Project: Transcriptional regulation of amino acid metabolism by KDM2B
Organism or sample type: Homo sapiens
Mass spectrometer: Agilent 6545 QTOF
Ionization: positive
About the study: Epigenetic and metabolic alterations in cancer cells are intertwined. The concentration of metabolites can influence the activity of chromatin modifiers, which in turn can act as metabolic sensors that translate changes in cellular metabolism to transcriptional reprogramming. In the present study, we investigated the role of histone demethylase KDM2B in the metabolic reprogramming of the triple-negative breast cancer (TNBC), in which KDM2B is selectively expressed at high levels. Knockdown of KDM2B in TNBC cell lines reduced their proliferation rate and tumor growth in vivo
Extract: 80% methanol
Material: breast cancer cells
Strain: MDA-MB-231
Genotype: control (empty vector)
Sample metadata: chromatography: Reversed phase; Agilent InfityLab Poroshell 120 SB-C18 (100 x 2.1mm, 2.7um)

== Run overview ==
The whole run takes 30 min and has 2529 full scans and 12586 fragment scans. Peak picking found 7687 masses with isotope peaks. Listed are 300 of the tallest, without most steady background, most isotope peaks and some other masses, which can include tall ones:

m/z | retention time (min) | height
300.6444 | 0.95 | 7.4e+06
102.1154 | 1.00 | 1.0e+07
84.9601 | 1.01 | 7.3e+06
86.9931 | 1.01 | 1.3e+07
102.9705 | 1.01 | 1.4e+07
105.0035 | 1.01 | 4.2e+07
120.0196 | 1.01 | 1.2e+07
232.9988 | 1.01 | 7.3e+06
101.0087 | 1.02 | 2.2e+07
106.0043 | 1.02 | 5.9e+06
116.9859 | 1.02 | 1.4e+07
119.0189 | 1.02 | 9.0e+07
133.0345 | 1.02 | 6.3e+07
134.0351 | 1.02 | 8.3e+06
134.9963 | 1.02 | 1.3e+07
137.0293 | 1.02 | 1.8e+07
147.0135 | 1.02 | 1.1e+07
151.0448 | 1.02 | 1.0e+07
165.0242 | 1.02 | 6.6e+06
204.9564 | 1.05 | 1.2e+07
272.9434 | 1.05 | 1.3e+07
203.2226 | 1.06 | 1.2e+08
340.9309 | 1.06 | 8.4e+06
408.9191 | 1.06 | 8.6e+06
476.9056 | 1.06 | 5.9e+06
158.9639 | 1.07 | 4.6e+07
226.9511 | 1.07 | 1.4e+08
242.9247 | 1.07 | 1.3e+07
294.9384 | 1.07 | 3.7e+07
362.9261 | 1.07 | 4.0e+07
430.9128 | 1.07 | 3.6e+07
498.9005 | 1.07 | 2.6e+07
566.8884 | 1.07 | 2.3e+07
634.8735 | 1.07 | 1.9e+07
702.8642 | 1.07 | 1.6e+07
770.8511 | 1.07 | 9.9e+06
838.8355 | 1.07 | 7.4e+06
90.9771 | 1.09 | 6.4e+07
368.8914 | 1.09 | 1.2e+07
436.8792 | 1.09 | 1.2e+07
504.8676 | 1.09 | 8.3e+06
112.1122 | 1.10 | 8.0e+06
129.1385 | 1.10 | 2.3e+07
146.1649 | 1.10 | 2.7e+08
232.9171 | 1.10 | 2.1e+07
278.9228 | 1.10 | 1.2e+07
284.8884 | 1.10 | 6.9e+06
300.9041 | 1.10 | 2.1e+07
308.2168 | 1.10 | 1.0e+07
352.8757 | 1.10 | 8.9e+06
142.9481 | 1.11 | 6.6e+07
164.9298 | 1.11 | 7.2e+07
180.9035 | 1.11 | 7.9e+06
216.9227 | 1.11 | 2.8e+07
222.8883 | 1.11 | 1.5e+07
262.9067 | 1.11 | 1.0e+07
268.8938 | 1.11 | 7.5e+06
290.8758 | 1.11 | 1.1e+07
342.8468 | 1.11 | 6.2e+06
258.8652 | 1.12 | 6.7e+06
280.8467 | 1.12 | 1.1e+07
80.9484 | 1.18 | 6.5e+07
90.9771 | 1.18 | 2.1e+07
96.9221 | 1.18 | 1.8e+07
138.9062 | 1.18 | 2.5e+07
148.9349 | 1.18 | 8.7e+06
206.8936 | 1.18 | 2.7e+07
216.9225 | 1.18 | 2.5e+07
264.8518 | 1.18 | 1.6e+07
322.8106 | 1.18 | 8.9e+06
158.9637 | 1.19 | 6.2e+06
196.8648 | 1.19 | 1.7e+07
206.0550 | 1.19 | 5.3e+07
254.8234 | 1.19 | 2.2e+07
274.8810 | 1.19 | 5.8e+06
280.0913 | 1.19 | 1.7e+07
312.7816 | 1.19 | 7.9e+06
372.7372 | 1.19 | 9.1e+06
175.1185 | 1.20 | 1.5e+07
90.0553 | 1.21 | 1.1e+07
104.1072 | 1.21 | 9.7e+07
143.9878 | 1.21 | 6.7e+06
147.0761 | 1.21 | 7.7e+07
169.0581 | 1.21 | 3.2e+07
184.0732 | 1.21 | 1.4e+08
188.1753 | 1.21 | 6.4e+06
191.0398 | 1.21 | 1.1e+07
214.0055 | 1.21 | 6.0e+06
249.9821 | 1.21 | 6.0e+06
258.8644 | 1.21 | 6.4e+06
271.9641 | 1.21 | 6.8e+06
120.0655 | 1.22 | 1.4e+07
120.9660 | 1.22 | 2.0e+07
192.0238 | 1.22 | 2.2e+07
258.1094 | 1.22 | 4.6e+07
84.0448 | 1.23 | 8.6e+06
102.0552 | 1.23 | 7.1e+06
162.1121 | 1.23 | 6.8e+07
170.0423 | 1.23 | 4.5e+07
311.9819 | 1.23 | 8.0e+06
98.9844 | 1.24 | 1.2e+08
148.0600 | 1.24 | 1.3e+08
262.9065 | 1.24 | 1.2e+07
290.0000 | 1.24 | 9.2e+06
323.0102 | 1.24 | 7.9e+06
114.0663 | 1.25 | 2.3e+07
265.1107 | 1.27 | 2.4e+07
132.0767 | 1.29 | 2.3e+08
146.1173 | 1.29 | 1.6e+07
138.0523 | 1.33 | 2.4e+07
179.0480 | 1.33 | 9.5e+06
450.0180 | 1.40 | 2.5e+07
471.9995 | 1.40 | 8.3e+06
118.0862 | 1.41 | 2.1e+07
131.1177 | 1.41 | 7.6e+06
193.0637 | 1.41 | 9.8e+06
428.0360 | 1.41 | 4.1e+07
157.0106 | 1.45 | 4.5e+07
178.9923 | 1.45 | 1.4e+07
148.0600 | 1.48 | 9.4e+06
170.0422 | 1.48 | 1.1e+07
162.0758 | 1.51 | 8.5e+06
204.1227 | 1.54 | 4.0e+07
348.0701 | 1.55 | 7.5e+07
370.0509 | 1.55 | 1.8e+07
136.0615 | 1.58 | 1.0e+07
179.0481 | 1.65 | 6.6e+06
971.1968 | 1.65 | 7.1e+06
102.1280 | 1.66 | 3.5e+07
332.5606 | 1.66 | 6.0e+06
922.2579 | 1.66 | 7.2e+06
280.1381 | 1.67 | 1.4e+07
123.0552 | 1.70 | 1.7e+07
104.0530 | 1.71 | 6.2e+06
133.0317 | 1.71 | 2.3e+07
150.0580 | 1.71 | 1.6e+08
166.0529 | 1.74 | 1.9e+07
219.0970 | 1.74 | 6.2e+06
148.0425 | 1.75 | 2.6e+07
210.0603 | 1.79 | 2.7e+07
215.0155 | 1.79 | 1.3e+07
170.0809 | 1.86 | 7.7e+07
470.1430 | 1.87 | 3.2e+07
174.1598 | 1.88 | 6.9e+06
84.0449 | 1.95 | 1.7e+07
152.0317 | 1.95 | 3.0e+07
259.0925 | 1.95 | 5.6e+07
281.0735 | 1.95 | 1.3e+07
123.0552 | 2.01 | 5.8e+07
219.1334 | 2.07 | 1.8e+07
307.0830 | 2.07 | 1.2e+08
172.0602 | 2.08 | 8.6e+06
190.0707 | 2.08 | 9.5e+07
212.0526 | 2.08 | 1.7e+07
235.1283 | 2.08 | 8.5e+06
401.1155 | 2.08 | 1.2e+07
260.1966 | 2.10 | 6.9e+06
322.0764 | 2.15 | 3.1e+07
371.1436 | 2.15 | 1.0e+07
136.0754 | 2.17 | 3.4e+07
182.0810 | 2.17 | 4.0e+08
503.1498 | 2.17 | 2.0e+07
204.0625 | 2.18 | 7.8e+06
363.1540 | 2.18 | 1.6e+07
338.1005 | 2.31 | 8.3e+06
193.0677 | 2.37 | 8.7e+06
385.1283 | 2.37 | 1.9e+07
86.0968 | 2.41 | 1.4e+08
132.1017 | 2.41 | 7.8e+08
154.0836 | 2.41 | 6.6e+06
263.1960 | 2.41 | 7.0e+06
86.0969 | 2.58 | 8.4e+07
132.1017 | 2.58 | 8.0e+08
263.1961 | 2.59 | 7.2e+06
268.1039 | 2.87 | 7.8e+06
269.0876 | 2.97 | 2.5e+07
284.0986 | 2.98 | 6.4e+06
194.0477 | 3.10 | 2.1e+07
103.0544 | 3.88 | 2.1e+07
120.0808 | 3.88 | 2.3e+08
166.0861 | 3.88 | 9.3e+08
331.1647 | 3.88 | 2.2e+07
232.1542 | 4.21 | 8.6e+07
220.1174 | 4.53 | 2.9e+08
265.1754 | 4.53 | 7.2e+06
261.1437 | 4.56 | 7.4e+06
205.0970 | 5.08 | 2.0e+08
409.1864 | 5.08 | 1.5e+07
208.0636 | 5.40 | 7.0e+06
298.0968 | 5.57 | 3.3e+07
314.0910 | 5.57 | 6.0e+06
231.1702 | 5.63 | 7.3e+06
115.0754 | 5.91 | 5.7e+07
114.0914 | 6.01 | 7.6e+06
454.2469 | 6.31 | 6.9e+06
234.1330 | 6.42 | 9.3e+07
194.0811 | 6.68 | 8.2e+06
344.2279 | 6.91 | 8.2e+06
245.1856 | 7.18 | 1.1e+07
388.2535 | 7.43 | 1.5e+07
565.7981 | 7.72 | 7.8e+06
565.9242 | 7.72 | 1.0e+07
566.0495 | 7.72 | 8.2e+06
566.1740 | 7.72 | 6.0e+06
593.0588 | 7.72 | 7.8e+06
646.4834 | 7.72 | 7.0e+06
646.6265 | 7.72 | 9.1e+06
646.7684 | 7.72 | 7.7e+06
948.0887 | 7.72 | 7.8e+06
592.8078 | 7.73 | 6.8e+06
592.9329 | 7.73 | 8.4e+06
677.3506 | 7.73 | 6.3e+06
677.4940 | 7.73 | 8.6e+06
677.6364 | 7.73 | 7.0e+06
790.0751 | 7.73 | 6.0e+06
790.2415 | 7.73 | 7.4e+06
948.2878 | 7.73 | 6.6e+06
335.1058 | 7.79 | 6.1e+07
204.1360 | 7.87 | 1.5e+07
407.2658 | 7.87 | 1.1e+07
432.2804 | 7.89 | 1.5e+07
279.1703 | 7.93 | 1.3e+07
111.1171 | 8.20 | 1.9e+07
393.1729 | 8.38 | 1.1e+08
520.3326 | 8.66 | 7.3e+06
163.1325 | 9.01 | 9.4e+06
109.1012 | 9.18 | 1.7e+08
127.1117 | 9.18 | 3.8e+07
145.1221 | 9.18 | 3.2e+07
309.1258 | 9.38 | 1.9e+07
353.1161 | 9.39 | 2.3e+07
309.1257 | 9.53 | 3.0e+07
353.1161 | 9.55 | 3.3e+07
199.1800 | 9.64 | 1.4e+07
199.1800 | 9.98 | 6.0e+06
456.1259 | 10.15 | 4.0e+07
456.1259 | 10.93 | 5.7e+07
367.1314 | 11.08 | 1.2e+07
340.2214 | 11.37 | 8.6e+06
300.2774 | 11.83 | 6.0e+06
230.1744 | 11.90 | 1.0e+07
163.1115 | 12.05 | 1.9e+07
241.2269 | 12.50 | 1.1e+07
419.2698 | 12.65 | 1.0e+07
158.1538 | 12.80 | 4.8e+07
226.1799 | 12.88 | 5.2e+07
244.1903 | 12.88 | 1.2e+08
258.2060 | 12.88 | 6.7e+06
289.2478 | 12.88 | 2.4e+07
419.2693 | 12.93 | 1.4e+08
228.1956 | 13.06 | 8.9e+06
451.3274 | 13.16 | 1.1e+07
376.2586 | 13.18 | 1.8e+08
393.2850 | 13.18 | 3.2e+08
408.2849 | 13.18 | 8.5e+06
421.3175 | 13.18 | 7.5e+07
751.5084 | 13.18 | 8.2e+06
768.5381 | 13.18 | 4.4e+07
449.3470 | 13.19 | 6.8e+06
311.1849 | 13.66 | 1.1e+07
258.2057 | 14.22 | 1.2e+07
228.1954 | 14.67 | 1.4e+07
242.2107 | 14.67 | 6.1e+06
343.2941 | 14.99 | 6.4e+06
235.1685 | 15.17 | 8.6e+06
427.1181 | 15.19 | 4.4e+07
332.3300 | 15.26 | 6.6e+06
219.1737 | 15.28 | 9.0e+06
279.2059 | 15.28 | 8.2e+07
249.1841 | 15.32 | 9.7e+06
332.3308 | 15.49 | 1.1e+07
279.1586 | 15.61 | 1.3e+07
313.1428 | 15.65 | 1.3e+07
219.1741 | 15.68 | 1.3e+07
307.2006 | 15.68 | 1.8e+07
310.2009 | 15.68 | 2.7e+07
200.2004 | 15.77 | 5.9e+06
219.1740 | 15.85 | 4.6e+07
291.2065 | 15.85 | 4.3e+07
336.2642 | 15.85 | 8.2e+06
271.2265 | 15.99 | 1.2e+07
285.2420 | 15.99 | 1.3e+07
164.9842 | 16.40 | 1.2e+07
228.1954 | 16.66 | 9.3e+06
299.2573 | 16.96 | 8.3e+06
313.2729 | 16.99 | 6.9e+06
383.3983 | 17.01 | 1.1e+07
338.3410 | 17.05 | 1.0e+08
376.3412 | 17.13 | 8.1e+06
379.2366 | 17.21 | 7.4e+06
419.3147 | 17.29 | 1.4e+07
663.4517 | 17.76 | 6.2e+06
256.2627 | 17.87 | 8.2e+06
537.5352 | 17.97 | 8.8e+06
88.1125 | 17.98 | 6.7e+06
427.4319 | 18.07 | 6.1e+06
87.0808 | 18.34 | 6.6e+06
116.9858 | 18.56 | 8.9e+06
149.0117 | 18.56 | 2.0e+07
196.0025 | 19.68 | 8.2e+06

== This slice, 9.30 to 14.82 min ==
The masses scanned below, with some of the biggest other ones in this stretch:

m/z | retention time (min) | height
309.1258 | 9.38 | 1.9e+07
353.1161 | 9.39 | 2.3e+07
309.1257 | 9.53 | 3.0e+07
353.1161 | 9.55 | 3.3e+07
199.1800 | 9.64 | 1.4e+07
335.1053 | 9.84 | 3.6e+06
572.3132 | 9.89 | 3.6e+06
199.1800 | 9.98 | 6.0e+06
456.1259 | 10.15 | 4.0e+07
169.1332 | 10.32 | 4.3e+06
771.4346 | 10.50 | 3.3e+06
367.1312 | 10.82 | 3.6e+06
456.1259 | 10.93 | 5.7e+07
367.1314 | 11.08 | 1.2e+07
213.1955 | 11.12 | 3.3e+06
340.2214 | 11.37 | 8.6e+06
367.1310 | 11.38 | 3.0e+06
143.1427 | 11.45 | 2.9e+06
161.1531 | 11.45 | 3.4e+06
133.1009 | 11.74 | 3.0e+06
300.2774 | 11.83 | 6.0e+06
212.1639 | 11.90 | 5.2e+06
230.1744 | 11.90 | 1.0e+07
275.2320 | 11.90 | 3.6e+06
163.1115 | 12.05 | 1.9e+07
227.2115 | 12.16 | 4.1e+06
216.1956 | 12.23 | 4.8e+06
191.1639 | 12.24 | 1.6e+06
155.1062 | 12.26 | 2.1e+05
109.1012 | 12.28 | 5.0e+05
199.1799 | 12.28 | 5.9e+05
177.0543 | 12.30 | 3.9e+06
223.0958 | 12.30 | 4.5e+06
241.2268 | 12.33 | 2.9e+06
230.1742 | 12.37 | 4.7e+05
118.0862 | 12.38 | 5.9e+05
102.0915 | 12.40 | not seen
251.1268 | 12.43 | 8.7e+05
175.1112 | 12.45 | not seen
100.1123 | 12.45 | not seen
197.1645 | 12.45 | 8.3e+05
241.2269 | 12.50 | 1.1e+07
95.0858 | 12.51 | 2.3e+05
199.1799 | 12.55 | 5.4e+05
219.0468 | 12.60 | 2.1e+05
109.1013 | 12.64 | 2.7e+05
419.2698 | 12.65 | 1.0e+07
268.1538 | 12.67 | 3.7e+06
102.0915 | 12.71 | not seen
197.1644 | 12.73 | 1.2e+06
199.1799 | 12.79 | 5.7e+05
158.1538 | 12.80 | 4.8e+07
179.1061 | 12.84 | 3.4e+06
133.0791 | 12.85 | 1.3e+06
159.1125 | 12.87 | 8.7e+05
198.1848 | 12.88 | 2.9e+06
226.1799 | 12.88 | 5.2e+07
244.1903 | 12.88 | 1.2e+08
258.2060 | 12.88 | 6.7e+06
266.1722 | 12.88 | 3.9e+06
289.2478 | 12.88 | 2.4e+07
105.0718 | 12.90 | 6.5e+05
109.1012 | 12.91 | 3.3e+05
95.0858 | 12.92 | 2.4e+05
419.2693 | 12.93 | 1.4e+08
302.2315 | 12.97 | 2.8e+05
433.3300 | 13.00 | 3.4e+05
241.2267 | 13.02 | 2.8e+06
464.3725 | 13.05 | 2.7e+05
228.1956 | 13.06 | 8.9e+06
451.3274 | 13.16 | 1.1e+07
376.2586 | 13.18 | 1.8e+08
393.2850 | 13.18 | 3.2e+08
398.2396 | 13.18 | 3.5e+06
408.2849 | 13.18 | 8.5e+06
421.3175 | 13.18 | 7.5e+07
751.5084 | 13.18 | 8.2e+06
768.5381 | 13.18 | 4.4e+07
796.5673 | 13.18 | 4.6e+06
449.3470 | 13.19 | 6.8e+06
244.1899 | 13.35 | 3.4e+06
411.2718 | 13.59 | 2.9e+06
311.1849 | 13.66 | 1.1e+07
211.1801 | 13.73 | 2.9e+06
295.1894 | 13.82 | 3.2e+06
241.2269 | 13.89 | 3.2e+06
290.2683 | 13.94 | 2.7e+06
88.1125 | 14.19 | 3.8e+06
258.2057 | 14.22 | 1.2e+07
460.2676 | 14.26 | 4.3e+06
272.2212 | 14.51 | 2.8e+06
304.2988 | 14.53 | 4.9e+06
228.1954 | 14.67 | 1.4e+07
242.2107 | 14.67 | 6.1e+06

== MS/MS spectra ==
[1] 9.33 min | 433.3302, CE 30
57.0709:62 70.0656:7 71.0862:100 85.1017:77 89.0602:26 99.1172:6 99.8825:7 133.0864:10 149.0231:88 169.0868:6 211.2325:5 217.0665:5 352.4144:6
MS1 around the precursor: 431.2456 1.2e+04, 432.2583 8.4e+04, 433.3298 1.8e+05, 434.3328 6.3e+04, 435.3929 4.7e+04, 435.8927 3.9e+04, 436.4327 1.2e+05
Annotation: Ion C27H45O4+, likely [M+H]+ of C27H44O4; structure open. Confidence 0.90. Likely class: Benzene and substituted derivatives.
Peak assignments:
m/z 57.0709 C4H9+
m/z 71.0862 C5H11+
m/z 85.1017 C6H13+
m/z 99.1172 C7H15+
m/z 149.0231 C8H5O3+
m/z 169.0868 C9H13O3+
Possible structures for C27H44O4 [M+H]+ (probability):
CC(C)CCCCCCCOC(=O)c1ccccc1C(=O)OCCCCCCC(C)C (0.14)
2-O-decyl 1-O-nonyl benzene-1,2-dicarboxylate, CCCCCCCCCCOC(=O)c1ccccc1C(=O)OCCCCCCCCC (0.09)
other (0.77)

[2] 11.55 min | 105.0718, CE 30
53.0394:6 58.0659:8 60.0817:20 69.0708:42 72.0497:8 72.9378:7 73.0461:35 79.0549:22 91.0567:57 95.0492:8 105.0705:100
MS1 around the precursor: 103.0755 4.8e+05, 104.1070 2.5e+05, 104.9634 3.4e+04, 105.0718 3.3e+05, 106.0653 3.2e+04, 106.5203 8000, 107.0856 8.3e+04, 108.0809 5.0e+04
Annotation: Mass differences fit CH4O to 73.0461. By mass alone: 79.0549 C6H7+.

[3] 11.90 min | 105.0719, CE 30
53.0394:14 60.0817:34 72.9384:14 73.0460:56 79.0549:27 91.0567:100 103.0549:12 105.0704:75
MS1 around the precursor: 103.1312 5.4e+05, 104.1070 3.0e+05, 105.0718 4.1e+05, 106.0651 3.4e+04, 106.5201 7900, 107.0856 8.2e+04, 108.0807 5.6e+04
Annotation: Mass differences fit CH4O to 73.0460. By mass alone: 103.0549 C8H7+, 79.0549 C6H7+.

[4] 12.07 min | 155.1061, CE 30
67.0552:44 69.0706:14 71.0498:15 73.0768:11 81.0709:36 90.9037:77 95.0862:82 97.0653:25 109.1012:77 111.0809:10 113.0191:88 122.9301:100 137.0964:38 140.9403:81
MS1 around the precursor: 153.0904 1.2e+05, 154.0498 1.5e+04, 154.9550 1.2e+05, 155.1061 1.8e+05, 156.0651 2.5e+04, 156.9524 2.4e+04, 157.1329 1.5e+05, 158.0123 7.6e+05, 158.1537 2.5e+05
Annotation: Ion C9H15O2+, likely [M+H]+ of C9H14O2; structure open.

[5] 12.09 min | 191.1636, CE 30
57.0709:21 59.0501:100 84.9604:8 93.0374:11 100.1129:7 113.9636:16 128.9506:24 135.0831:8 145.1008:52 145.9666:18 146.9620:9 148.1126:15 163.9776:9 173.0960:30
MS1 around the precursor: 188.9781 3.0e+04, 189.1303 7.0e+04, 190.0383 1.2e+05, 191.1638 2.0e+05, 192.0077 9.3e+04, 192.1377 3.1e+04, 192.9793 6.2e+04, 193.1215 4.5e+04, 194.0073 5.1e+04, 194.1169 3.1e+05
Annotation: Ion C10H23O3+, likely [M+H]+ of C10H22O3; structure open.

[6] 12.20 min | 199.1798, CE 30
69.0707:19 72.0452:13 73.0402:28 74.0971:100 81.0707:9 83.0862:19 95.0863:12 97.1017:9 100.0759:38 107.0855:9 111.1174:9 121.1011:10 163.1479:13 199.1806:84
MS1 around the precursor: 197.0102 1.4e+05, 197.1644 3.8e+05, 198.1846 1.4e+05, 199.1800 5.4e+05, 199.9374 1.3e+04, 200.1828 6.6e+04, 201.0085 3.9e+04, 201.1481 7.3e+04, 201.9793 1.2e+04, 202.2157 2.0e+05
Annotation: Ion C11H23N2O+, likely [M+H]+ of C11H22N2O; structure open. Confidence 0.90.
Peak assignments:
m/z 69.0707 C5H9+
m/z 72.0452 C3H6NO+
m/z 73.0402 C2H5N2O+
m/z 74.0971 C4H12N+
m/z 81.0707 C6H9+
m/z 83.0862 C6H11+
m/z 95.0863 C7H11+
m/z 97.1017 C7H13+
m/z 100.0759 C5H10NO+ (C6H13N lost)
m/z 107.0855 C8H11+
m/z 111.1174 C8H15+ (C3H8N2O lost)
m/z 121.1011 C9H13+
m/z 199.1806 C11H23N2O+ precursor
Possible structures for C11H22N2O [M+H]+ (probability):
3-cyclohexyl-1,1-diethylurea, CCN(CC)C(=O)NC1CCCCC1 (0.10)
other (0.90)

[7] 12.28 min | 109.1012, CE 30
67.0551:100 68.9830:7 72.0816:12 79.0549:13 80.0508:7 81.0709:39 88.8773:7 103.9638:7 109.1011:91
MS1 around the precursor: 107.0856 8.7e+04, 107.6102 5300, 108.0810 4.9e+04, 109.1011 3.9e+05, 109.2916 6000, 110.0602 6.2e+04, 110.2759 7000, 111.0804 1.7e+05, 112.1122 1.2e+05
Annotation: Ion formula C8H13+; adduct and structure open. Confidence 1.00.
Peak assignments:
m/z 67.0551 C5H7+ (C3H6 lost)
m/z 79.0549 C6H7+ (C2H6 lost)
m/z 81.0709 C6H9+ (C2H4 lost)
m/z 109.1011 C8H13+ precursor

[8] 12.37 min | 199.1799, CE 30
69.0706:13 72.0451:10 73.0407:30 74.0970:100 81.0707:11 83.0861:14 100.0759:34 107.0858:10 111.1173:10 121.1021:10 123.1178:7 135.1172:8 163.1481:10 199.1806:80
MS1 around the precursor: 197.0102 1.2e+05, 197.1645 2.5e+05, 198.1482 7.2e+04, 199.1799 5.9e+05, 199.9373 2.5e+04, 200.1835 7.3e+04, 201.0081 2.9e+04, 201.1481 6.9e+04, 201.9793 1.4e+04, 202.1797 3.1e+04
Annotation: Ion C11H23N2O+, likely [M+H]+ of C11H22N2O; structure open. Confidence 0.90.
Peak assignments:
m/z 69.0706 C5H9+
m/z 72.0451 C3H6NO+
m/z 73.0407 C2H5N2O+
m/z 74.0970 C4H12N+
m/z 81.0707 C6H9+
m/z 83.0861 C6H11+
m/z 100.0759 C5H10NO+ (C6H13N lost)
m/z 107.0858 C8H11+
m/z 111.1173 C8H15+ (C3H8N2O lost)
m/z 121.1021 C9H13+
m/z 123.1178 C9H15+ (C2H8N2O lost)
m/z 135.1172 C10H15+
m/z 199.1806 C11H23N2O+ precursor
Possible structures for C11H22N2O [M+H]+ (probability):
3-cyclohexyl-1,1-diethylurea, CCN(CC)C(=O)NC1CCCCC1 (0.10)
other (0.90)

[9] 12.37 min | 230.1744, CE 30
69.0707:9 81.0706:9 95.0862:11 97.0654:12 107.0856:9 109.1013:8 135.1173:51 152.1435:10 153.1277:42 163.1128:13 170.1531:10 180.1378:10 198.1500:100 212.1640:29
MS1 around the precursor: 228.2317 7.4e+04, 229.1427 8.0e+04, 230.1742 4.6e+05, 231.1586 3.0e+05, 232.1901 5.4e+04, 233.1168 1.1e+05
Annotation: Ion formula C12H24NO3+; adduct and structure open. Confidence 1.00.
Peak assignments:
m/z 69.0707 C5H9+
m/z 81.0706 C6H9+
m/z 95.0862 C7H11+
m/z 97.0654 C6H9O+
m/z 107.0856 C8H11+
m/z 109.1013 C8H13+
m/z 135.1173 C10H15+
m/z 152.1435 C10H18N+ (C2H6O3 lost)
m/z 153.1277 C10H17O+ (C2H7NO2 lost)
m/z 163.1128 C11H15O+
m/z 198.1500 C11H20NO2+ (CH4O lost)

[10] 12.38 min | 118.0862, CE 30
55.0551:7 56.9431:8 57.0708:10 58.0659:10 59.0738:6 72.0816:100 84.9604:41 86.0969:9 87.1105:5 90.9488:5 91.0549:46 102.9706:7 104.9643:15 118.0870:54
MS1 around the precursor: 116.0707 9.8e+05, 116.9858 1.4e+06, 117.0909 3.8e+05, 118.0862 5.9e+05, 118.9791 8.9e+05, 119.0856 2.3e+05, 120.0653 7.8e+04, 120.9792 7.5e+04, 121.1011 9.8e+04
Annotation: Ion formula C5H12NO2+; adduct and structure open. Confidence 1.00. Likely class: Carboxylic acids and derivatives.
Peak assignments:
m/z 55.0551 C4H7+ (CH5NO2 lost)
m/z 57.0708 C4H9+ (CH3NO2 lost)
m/z 58.0659 C3H8N+ (C2H4O2 lost)
m/z 72.0816 C4H10N+ (CH2O2 lost)
m/z 118.0870 C5H12NO2+ precursor

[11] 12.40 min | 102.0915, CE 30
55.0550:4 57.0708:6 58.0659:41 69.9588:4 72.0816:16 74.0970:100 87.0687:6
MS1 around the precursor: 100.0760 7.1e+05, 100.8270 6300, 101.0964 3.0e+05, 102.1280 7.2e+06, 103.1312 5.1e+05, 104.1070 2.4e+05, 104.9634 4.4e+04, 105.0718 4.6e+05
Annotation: Ion formula C5H12NO+; adduct and structure open. Confidence 0.94.
Peak assignments:
m/z 57.0708 C4H9+ (CH3NO lost)
m/z 58.0659 C3H8N+ (C2H4O lost)
m/z 72.0816 C4H10N+ (CH2O lost)
m/z 74.0970 C4H12N+ (CO lost)

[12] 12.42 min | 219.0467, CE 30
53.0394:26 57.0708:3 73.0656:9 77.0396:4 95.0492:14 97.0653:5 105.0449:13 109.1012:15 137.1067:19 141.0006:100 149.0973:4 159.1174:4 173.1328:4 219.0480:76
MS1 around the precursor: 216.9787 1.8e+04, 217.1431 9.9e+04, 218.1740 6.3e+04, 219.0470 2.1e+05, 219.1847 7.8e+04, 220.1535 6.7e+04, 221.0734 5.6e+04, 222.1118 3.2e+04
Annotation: C12H10O2S, seen as [M+H]+; assigned to Diphenylsulfone, O=S(=O)(c1ccccc1)c1ccccc1. Confidence 0.90. Likely class: Benzene and substituted derivatives.
Peak assignments:
m/z 53.0394 C4H5+
m/z 95.0492 C6H7O+
m/z 141.0006 C6H5O2S+ from *S(=O)(=O)c1ccccc1
m/z 219.0480 C12H11O2S+ precursor
Possible structures for C12H10O2S [M+H]+ (probability):
Diphenylsulfone, O=S(=O)(c1ccccc1)c1ccccc1 (0.90)
other (0.10)

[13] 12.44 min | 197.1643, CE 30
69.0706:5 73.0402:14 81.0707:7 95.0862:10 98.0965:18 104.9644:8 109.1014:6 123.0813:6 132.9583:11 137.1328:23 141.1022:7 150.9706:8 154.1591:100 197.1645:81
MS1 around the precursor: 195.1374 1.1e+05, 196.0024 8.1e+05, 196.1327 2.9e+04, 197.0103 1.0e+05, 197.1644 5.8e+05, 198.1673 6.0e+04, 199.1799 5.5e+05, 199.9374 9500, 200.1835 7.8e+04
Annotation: Ion formula C11H21N2O+; adduct and structure open. Confidence 0.99.
Peak assignments:
m/z 69.0706 C5H9+
m/z 73.0402 C2H5N2O+
m/z 81.0707 C6H9+
m/z 95.0862 C7H11+
m/z 98.0965 C6H12N+ (C5H9NO lost)
m/z 109.1014 C8H13+ (C3H8N2O lost)
m/z 123.0813 C8H11O+ (C3H10N2 lost)
m/z 137.1328 C10H17+ (CH4N2O lost)
m/z 141.1022 C7H13N2O+ (C4H8 lost)
m/z 154.1591 C10H20N+ (HNCO lost)
m/z 197.1645 C11H21N2O+ precursor

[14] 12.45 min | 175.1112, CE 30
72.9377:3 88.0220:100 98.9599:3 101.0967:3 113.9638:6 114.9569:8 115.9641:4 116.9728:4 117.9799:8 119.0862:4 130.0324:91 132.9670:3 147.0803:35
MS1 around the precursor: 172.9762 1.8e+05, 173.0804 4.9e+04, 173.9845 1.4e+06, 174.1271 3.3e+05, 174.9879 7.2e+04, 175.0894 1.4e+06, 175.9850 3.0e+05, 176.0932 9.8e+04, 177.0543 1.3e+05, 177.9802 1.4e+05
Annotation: Tentative composition C12H15O+. This spectrum alone may not be enough to confirm it. Some main peaks are unassigned, so the spectrum may be mixed.

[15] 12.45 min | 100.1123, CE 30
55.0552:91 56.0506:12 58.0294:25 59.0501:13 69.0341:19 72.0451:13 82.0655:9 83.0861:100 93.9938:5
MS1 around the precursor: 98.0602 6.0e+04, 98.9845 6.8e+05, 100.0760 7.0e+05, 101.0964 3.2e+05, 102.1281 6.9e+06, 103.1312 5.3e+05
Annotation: Ion C6H14N+, likely [M+H]+ of C6H13N; structure open. Confidence 0.95.
Peak assignments:
m/z 55.0552 C4H7+ (C2H7N lost)
m/z 56.0506 C3H6N+ (C3H8 lost)
m/z 83.0861 C6H11+ (NH3 lost)
Possible structures for C6H13N [M+H]+ (probability):
Cyclohexylamine, NC1CCCCC1 (0.27)
other (0.73)

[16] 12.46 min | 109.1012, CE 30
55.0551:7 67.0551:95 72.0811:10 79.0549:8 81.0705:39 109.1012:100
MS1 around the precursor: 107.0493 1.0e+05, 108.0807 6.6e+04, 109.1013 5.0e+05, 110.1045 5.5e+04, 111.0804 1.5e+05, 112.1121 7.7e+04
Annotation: Ion formula C8H13+; adduct and structure open. Confidence 1.00.
Peak assignments:
m/z 55.0551 C4H7+ (C4H6 lost)
m/z 67.0551 C5H7+ (C3H6 lost)
m/z 79.0549 C6H7+ (C2H6 lost)
m/z 81.0705 C6H9+ (C2H4 lost)
m/z 109.1012 C8H13+ precursor

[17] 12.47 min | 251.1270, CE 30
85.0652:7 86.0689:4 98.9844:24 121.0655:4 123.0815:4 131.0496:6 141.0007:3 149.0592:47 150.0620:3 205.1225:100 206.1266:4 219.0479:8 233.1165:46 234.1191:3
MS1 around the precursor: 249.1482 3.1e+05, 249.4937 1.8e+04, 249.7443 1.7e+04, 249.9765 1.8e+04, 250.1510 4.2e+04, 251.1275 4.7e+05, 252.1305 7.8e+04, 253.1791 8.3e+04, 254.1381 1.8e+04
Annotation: Ion formula C14H19O4+; adduct and structure open. Another ion of the same compound would help confirm this. Confidence 0.97.
Peak assignments:
m/z 85.0652 C5H9O+
m/z 121.0655 C8H9O+
m/z 131.0496 C9H7O+
m/z 149.0592 C9H9O2+
m/z 205.1225 C13H17O2+ (CH2O2 lost)

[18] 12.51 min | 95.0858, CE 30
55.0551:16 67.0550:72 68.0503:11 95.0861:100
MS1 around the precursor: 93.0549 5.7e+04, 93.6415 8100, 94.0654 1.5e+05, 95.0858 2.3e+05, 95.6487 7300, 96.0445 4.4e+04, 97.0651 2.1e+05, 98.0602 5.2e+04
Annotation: Ion formula C7H11+; adduct and structure open. Confidence 0.99.
Peak assignments:
m/z 55.0551 C4H7+ (C3H4 lost)
m/z 67.0550 C5H7+ (C2H4 lost)
m/z 95.0861 C7H11+ precursor

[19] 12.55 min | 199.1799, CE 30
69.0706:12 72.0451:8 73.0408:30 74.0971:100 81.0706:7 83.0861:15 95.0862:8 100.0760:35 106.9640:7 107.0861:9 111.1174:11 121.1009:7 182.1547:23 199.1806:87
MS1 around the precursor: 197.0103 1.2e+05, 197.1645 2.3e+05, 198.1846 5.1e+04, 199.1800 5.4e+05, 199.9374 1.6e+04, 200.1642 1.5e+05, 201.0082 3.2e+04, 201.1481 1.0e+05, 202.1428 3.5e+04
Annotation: Ion C11H23N2O+, likely [M+H]+ of C11H22N2O; structure open. Confidence 0.90.
Peak assignments:
m/z 69.0706 C5H9+
m/z 72.0451 C3H6NO+
m/z 73.0408 C2H5N2O+
m/z 74.0971 C4H12N+
m/z 81.0706 C6H9+
m/z 83.0861 C6H11+
m/z 95.0862 C7H11+
m/z 100.0760 C5H10NO+ (C6H13N lost)
m/z 107.0861 C8H11+
m/z 111.1174 C8H15+ (C3H8N2O lost)
m/z 121.1009 C9H13+
m/z 182.1547 C11H20NO+ (NH3 lost)
m/z 199.1806 C11H23N2O+ precursor
Possible structures for C11H22N2O [M+H]+ (probability):
3-cyclohexyl-1,1-diethylurea, CCN(CC)C(=O)NC1CCCCC1 (0.10)
other (0.90)

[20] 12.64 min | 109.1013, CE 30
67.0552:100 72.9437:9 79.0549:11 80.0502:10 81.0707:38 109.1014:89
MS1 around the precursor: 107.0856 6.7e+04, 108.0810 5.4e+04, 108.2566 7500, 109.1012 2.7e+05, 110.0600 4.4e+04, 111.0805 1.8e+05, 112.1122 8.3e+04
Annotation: Ion formula C8H13+; adduct and structure open. Confidence 1.00.
Peak assignments:
m/z 67.0552 C5H7+ (C3H6 lost)
m/z 79.0549 C6H7+ (C2H6 lost)
m/z 81.0707 C6H9+ (C2H4 lost)
m/z 109.1014 C8H13+ precursor

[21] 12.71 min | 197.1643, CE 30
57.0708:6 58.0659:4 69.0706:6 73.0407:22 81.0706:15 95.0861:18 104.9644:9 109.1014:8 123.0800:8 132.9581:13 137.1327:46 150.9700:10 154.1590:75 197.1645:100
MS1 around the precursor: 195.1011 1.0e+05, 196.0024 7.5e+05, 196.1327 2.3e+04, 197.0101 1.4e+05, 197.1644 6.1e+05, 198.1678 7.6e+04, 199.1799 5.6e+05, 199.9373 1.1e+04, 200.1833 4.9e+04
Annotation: Ion C11H21N2O+, likely [M+H]+ of C11H20N2O; structure open. Confidence 0.93.
Peak assignments:
m/z 57.0708 C4H9+
m/z 58.0659 C3H8N+
m/z 69.0706 C5H9+
m/z 73.0407 C2H5N2O+
m/z 81.0706 C6H9+
m/z 95.0861 C7H11+
m/z 109.1014 C8H13+ (C3H8N2O lost)
m/z 123.0800 C8H11O+ (C3H10N2 lost)
m/z 137.1327 C10H17+ (CH4N2O lost)
m/z 154.1590 C10H20N+ (HNCO lost)
m/z 197.1645 C11H21N2O+ precursor

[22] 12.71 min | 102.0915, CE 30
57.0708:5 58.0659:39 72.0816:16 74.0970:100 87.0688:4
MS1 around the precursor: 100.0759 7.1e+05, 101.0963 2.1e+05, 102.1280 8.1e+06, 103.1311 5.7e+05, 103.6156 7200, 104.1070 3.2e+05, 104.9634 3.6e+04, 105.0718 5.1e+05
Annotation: Ion formula C5H12NO+; adduct and structure open. Confidence 0.94.
Peak assignments:
m/z 57.0708 C4H9+ (CH3NO lost)
m/z 58.0659 C3H8N+ (C2H4O lost)
m/z 72.0816 C4H10N+ (CH2O lost)
m/z 74.0970 C4H12N+ (CO lost)

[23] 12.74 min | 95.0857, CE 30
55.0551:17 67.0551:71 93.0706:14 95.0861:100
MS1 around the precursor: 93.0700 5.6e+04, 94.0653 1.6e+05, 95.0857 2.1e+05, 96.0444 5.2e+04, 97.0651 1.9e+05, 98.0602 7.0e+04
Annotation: Ion formula C7H11+; adduct and structure open. Confidence 0.99.
Peak assignments:
m/z 55.0551 C4H7+ (C3H4 lost)
m/z 67.0551 C5H7+ (C2H4 lost)
m/z 95.0861 C7H11+ precursor

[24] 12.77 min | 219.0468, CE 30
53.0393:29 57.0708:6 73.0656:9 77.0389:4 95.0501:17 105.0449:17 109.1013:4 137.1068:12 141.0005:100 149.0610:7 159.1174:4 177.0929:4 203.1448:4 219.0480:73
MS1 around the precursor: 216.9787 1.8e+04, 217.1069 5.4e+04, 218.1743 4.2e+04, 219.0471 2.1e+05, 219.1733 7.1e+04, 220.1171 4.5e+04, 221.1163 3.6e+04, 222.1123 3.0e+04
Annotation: C12H10O2S, seen as [M+H]+; assigned to Diphenylsulfone, O=S(=O)(c1ccccc1)c1ccccc1. Confidence 0.91. Likely class: Benzene and substituted derivatives.
Peak assignments:
m/z 53.0393 C4H5+
m/z 77.0389 C6H5+ phenyl
m/z 95.0501 C6H7O+
m/z 141.0005 C6H5O2S+ from *S(=O)(=O)c1ccccc1
m/z 149.0610 C9H9O2+ (C3H2S lost)
m/z 219.0480 C12H11O2S+ precursor
Possible structures for C12H10O2S [M+H]+ (probability):
Diphenylsulfone, O=S(=O)(c1ccccc1)c1ccccc1 (0.91)
other (0.09)

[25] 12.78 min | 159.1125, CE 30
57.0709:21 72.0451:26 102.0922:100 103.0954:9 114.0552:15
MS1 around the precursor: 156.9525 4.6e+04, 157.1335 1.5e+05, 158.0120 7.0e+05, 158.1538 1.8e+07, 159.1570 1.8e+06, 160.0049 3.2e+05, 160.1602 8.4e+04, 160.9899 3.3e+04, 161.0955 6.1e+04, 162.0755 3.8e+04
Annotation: Ion C7H15N2O2+, likely [M+H]+ of C7H14N2O2; structure open. Confidence 0.92.
Peak assignments:
m/z 57.0709 C4H9+
m/z 72.0451 C3H6NO+ (C4H9NO lost)
m/z 102.0922 C5H12NO+ (C2H3NO lost)
m/z 114.0552 C5H8NO2+ (C2H7N lost)

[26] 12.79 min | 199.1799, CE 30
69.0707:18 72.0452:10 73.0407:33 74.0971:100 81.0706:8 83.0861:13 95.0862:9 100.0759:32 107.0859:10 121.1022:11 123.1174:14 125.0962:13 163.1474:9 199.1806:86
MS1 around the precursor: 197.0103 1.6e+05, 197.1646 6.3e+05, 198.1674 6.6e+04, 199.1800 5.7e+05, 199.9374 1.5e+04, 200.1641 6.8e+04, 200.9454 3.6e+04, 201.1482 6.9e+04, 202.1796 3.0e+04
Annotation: Ion C11H23N2O+, likely [M+H]+ of C11H22N2O; structure open. Confidence 0.90.
Peak assignments:
m/z 69.0707 C5H9+
m/z 72.0452 C3H6NO+
m/z 73.0407 C2H5N2O+
m/z 74.0971 C4H12N+
m/z 81.0706 C6H9+
m/z 83.0861 C6H11+
m/z 95.0862 C7H11+
m/z 100.0759 C5H10NO+ (C6H13N lost)
m/z 107.0859 C8H11+
m/z 121.1022 C9H13+
m/z 123.1174 C9H15+ (C2H8N2O lost)
m/z 125.0962 C8H13O+ (C3H10N2 lost)
m/z 199.1806 C11H23N2O+ precursor
Possible structures for C11H22N2O [M+H]+ (probability):
3-cyclohexyl-1,1-diethylurea, CCN(CC)C(=O)NC1CCCCC1 (0.10)
other (0.90)

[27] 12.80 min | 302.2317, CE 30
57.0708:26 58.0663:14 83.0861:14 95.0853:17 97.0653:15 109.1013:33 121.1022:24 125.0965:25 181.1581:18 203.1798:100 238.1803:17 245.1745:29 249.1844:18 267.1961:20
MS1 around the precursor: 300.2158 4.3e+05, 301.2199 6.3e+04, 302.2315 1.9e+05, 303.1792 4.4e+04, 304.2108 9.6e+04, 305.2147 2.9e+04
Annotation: Ion formula C16H32NO4+; adduct and structure open. Confidence 0.98.
Peak assignments:
m/z 57.0708 C4H9+
m/z 83.0861 C6H11+
m/z 95.0853 C7H11+
m/z 97.0653 C6H9O+
m/z 109.1013 C8H13+
m/z 121.1022 C9H13+
m/z 125.0965 C8H13O+
m/z 203.1798 C15H23+
m/z 238.1803 C14H24NO2+
m/z 267.1961 C16H27O3+ (H2O + NH3 lost)
Possible structures for C16H28O4 [M+NH4]+ (probability):
2-methyl-1,4-dioxacycloheptadecane-5,17-dione, CC1COC(=O)CCCCCCCCCCCC(=O)O1 (0.08)
C=CCOC(=O)CCCCCCCCCCCC(=O)O (in silico) (0.08)
O=C1CCCCCCCCCCCC(=O)OCCCO1 (in silico) (0.03)
other (0.81)

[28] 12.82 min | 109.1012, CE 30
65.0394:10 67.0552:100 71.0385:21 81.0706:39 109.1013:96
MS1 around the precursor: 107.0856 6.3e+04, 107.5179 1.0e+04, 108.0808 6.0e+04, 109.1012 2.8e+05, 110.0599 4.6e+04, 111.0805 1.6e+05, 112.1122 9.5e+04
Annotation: Ion formula C8H13+; adduct and structure open. Confidence 0.99.
Peak assignments:
m/z 65.0394 C5H5+ (C3H8 lost)
m/z 67.0552 C5H7+ (C3H6 lost)
m/z 81.0706 C6H9+ (C2H4 lost)
m/z 109.1013 C8H13+ precursor

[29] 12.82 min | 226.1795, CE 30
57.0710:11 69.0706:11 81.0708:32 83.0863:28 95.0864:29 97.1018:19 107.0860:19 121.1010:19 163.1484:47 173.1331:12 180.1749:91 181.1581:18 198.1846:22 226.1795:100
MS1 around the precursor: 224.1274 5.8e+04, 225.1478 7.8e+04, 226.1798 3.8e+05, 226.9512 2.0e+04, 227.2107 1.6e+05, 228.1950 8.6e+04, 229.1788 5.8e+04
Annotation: Ion formula C13H24NO2+; adduct and structure open. May be an in-source fragment. Confidence 1.00.
Peak assignments:
m/z 57.0710 C4H9+
m/z 69.0706 C5H9+
m/z 81.0708 C6H9+
m/z 83.0863 C6H11+
m/z 95.0864 C7H11+
m/z 97.1018 C7H13+
m/z 107.0860 C8H11+
m/z 121.1010 C9H13+
m/z 163.1484 C12H19+ (CH5NO2 lost)
m/z 173.1331 C13H17+ (2 H2O + NH3 lost)
m/z 180.1749 C12H22N+ (CH2O2 lost)
m/z 226.1795 C13H24NO2+ precursor

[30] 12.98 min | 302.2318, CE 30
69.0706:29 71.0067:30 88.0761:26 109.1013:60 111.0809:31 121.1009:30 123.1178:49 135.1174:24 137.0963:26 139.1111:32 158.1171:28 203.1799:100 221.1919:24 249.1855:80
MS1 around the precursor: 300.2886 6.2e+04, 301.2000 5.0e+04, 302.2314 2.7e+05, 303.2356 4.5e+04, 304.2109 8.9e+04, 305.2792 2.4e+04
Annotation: Ion formula C16H32NO4+; adduct and structure open. Confidence 0.99.
Peak assignments:
m/z 69.0706 C5H9+
m/z 109.1013 C8H13+
m/z 111.0809 C7H11O+
m/z 121.1009 C9H13+
m/z 123.1178 C9H15+
m/z 135.1174 C10H15+
m/z 137.0963 C9H13O+
m/z 158.1171 C8H16NO2+
m/z 203.1799 C15H23+
m/z 249.1855 C16H25O2+ (2 H2O + NH3 lost)

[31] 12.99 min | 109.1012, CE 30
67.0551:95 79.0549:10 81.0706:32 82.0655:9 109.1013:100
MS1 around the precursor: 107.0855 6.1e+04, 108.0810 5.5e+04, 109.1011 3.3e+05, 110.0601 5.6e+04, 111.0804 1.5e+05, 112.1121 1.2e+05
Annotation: Ion formula C8H13+; adduct and structure open. Confidence 1.00.
Peak assignments:
m/z 67.0551 C5H7+ (C3H6 lost)
m/z 79.0549 C6H7+ (C2H6 lost)
m/z 81.0706 C6H9+ (C2H4 lost)
m/z 109.1013 C8H13+ precursor

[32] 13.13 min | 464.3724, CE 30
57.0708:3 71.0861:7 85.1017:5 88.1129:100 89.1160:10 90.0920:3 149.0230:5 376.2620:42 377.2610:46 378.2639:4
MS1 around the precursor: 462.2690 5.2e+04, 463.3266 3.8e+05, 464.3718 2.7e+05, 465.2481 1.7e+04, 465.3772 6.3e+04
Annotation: Ion formula C28H50NO4+; adduct and structure open. Confidence 0.96.
Peak assignments:
m/z 71.0861 C5H11+
m/z 85.1017 C6H13+
m/z 149.0230 C8H5O3+
m/z 376.2620 C23H36O4+•

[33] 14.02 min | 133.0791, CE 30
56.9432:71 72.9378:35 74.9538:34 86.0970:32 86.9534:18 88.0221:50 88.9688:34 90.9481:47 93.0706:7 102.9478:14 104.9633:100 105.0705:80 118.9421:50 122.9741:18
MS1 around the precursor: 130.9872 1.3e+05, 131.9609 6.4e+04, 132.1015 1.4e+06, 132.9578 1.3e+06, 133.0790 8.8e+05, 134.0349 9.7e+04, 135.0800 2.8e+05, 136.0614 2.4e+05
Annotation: Tentative composition C5H13N2S+. Some main peaks are unassigned, so the spectrum may be mixed. The spectrum may be mixed.

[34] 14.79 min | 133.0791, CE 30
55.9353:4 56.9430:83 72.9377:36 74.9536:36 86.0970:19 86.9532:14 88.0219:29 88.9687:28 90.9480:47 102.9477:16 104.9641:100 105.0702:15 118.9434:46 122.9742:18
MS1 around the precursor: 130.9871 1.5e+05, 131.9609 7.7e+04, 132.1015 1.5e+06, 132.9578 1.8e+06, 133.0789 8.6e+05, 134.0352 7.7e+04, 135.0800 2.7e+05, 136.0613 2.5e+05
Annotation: Reads as inorganic or metal-containing ion. Confidence 0.80. The spectrum may be mixed.

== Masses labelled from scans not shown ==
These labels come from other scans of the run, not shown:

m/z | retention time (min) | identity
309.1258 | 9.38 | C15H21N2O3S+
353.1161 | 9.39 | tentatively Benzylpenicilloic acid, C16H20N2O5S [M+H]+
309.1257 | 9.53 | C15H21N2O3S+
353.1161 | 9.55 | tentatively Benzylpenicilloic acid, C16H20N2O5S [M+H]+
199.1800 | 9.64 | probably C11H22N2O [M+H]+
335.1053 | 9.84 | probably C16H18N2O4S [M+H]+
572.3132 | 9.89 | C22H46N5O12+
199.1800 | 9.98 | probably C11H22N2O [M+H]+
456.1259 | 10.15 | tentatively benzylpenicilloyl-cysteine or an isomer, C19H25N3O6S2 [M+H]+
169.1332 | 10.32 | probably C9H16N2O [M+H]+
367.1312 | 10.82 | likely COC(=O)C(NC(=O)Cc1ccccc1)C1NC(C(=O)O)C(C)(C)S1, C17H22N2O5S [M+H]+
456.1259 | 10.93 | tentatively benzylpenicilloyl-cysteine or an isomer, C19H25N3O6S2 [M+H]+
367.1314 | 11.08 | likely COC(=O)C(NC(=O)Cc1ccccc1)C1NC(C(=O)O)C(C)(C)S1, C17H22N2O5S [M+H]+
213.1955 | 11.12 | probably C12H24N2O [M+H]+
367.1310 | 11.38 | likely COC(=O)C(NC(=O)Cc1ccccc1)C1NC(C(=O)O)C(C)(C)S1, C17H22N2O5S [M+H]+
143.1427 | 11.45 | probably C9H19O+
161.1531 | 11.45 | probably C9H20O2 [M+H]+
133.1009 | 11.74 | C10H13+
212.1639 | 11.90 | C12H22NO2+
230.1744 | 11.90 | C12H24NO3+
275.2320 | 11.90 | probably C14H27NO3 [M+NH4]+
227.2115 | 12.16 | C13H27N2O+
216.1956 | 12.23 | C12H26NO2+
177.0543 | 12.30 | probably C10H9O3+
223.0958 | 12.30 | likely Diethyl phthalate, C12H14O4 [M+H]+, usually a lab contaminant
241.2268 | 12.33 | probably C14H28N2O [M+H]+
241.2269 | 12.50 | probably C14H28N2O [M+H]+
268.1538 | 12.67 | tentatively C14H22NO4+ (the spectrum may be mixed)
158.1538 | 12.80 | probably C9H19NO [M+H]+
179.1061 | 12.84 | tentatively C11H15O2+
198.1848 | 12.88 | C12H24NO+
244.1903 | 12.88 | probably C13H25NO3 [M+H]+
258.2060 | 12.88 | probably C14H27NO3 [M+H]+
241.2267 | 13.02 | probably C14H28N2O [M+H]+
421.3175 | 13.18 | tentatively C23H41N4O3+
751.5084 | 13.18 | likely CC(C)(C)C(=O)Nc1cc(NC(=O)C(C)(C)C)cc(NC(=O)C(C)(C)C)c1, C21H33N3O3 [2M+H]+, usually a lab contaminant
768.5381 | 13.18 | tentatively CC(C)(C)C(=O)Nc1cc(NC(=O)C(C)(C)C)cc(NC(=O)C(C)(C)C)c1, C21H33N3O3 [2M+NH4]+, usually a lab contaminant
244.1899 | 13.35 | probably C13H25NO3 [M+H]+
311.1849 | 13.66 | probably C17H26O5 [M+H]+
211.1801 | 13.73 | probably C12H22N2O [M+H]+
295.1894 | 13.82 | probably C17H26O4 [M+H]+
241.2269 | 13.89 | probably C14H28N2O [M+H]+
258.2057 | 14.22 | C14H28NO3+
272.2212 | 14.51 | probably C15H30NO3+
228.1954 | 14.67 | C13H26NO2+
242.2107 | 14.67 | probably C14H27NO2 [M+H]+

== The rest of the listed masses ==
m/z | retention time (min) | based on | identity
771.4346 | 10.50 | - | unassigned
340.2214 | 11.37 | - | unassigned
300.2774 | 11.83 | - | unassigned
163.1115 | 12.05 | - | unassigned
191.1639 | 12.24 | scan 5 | probably C10H22O3 [M+H]+
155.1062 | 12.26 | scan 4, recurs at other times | probably C9H14O2 [M+H]+ (perhaps background, or a peak's tail)
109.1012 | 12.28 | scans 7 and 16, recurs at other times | C8H13+ (perhaps background, or a peak's tail)
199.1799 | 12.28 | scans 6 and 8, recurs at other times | probably C11H22N2O [M+H]+ (perhaps background, or a peak's tail)
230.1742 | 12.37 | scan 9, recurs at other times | C12H24NO3+ (perhaps background, or a peak's tail)
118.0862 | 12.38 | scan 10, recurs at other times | C5H12NO2+ (perhaps background, or a peak's tail)
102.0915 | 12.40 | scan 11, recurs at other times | C5H12NO+ (not in the survey scan, so doubtful) (perhaps background, or a peak's tail)
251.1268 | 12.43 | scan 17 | probably C14H19O4+
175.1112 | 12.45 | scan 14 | tentatively C12H15O+ (the spectrum may be mixed) (not in the survey scan, so doubtful)
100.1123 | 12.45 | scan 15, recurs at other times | probably C6H13N [M+H]+ (not in the survey scan, so doubtful) (perhaps background, or a peak's tail)
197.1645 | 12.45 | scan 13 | C11H21N2O+
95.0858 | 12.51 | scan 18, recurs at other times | C7H11+ (perhaps background, or a peak's tail)
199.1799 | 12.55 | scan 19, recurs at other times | probably C11H22N2O [M+H]+ (perhaps background, or a peak's tail)
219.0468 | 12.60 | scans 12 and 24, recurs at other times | Diphenylsulfone, C12H10O2S [M+H]+, usually a lab contaminant (perhaps background, or a peak's tail)
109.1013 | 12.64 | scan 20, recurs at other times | C8H13+ (perhaps background, or a peak's tail)
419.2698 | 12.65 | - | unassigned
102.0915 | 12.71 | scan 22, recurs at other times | C5H12NO+ (not in the survey scan, so doubtful) (perhaps background, or a peak's tail)
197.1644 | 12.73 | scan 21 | probably C11H20N2O [M+H]+
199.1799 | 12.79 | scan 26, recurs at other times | probably C11H22N2O [M+H]+ (perhaps background, or a peak's tail)
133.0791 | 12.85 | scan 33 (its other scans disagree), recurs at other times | tentatively C5H13N2S+ (the spectrum may be mixed) (perhaps background, or a peak's tail)
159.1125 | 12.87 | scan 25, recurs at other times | probably C7H14N2O2 [M+H]+ (perhaps background, or a peak's tail)
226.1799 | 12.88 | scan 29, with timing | probably [M+H-H2O]+ of the molecule that gives 244.1903 (C13H25NO3)
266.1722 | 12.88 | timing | probably [M+Na]+ of the molecule that gives 244.1903 (C13H25NO3)
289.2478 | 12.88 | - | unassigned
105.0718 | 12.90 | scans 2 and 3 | unassigned
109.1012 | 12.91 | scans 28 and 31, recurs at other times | C8H13+ (perhaps background, or a peak's tail)
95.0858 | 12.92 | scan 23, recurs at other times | C7H11+ (perhaps background, or a peak's tail)
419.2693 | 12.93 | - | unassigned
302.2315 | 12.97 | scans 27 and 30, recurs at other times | C16H32NO4+ (perhaps background, or a peak's tail)
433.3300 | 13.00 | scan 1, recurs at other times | probably C27H44O4 [M+H]+ (perhaps background, or a peak's tail)
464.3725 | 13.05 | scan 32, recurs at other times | C28H50NO4+ (perhaps background, or a peak's tail)
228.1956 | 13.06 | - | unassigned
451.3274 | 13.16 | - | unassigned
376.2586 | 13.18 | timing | probably [M+H]+ of the molecule that gives 751.5084 (C21H33N3O3), usually a lab contaminant
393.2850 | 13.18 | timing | probably [M+NH4]+ of the molecule that gives 751.5084 (C21H33N3O3), usually a lab contaminant
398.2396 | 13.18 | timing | probably [M+Na]+ of the molecule that gives 751.5084 (C21H33N3O3), usually a lab contaminant
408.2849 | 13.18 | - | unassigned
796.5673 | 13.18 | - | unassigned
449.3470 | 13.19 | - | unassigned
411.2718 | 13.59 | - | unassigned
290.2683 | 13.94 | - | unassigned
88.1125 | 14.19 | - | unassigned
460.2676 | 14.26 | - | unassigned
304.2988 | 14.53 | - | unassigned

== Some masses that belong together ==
- At 12.88 min, 3 masses probably come from one molecule, C13H25NO3: 244.1903 [M+H]+, 266.1722 [M+Na]+ and 226.1799 [M+H-H2O]+.
- At 13.18 min, 4 masses probably come from one molecule, likely CC(C)(C)C(=O)Nc1cc(NC(=O)C(C)(C)C)cc(NC(=O)C(C)(C)C)c1 (C21H33N3O3), usually a lab contaminant: 751.5084 [2M+H]+, 376.2586 [M+H]+, 398.2396 [M+Na]+ and 393.2850 [M+NH4]+.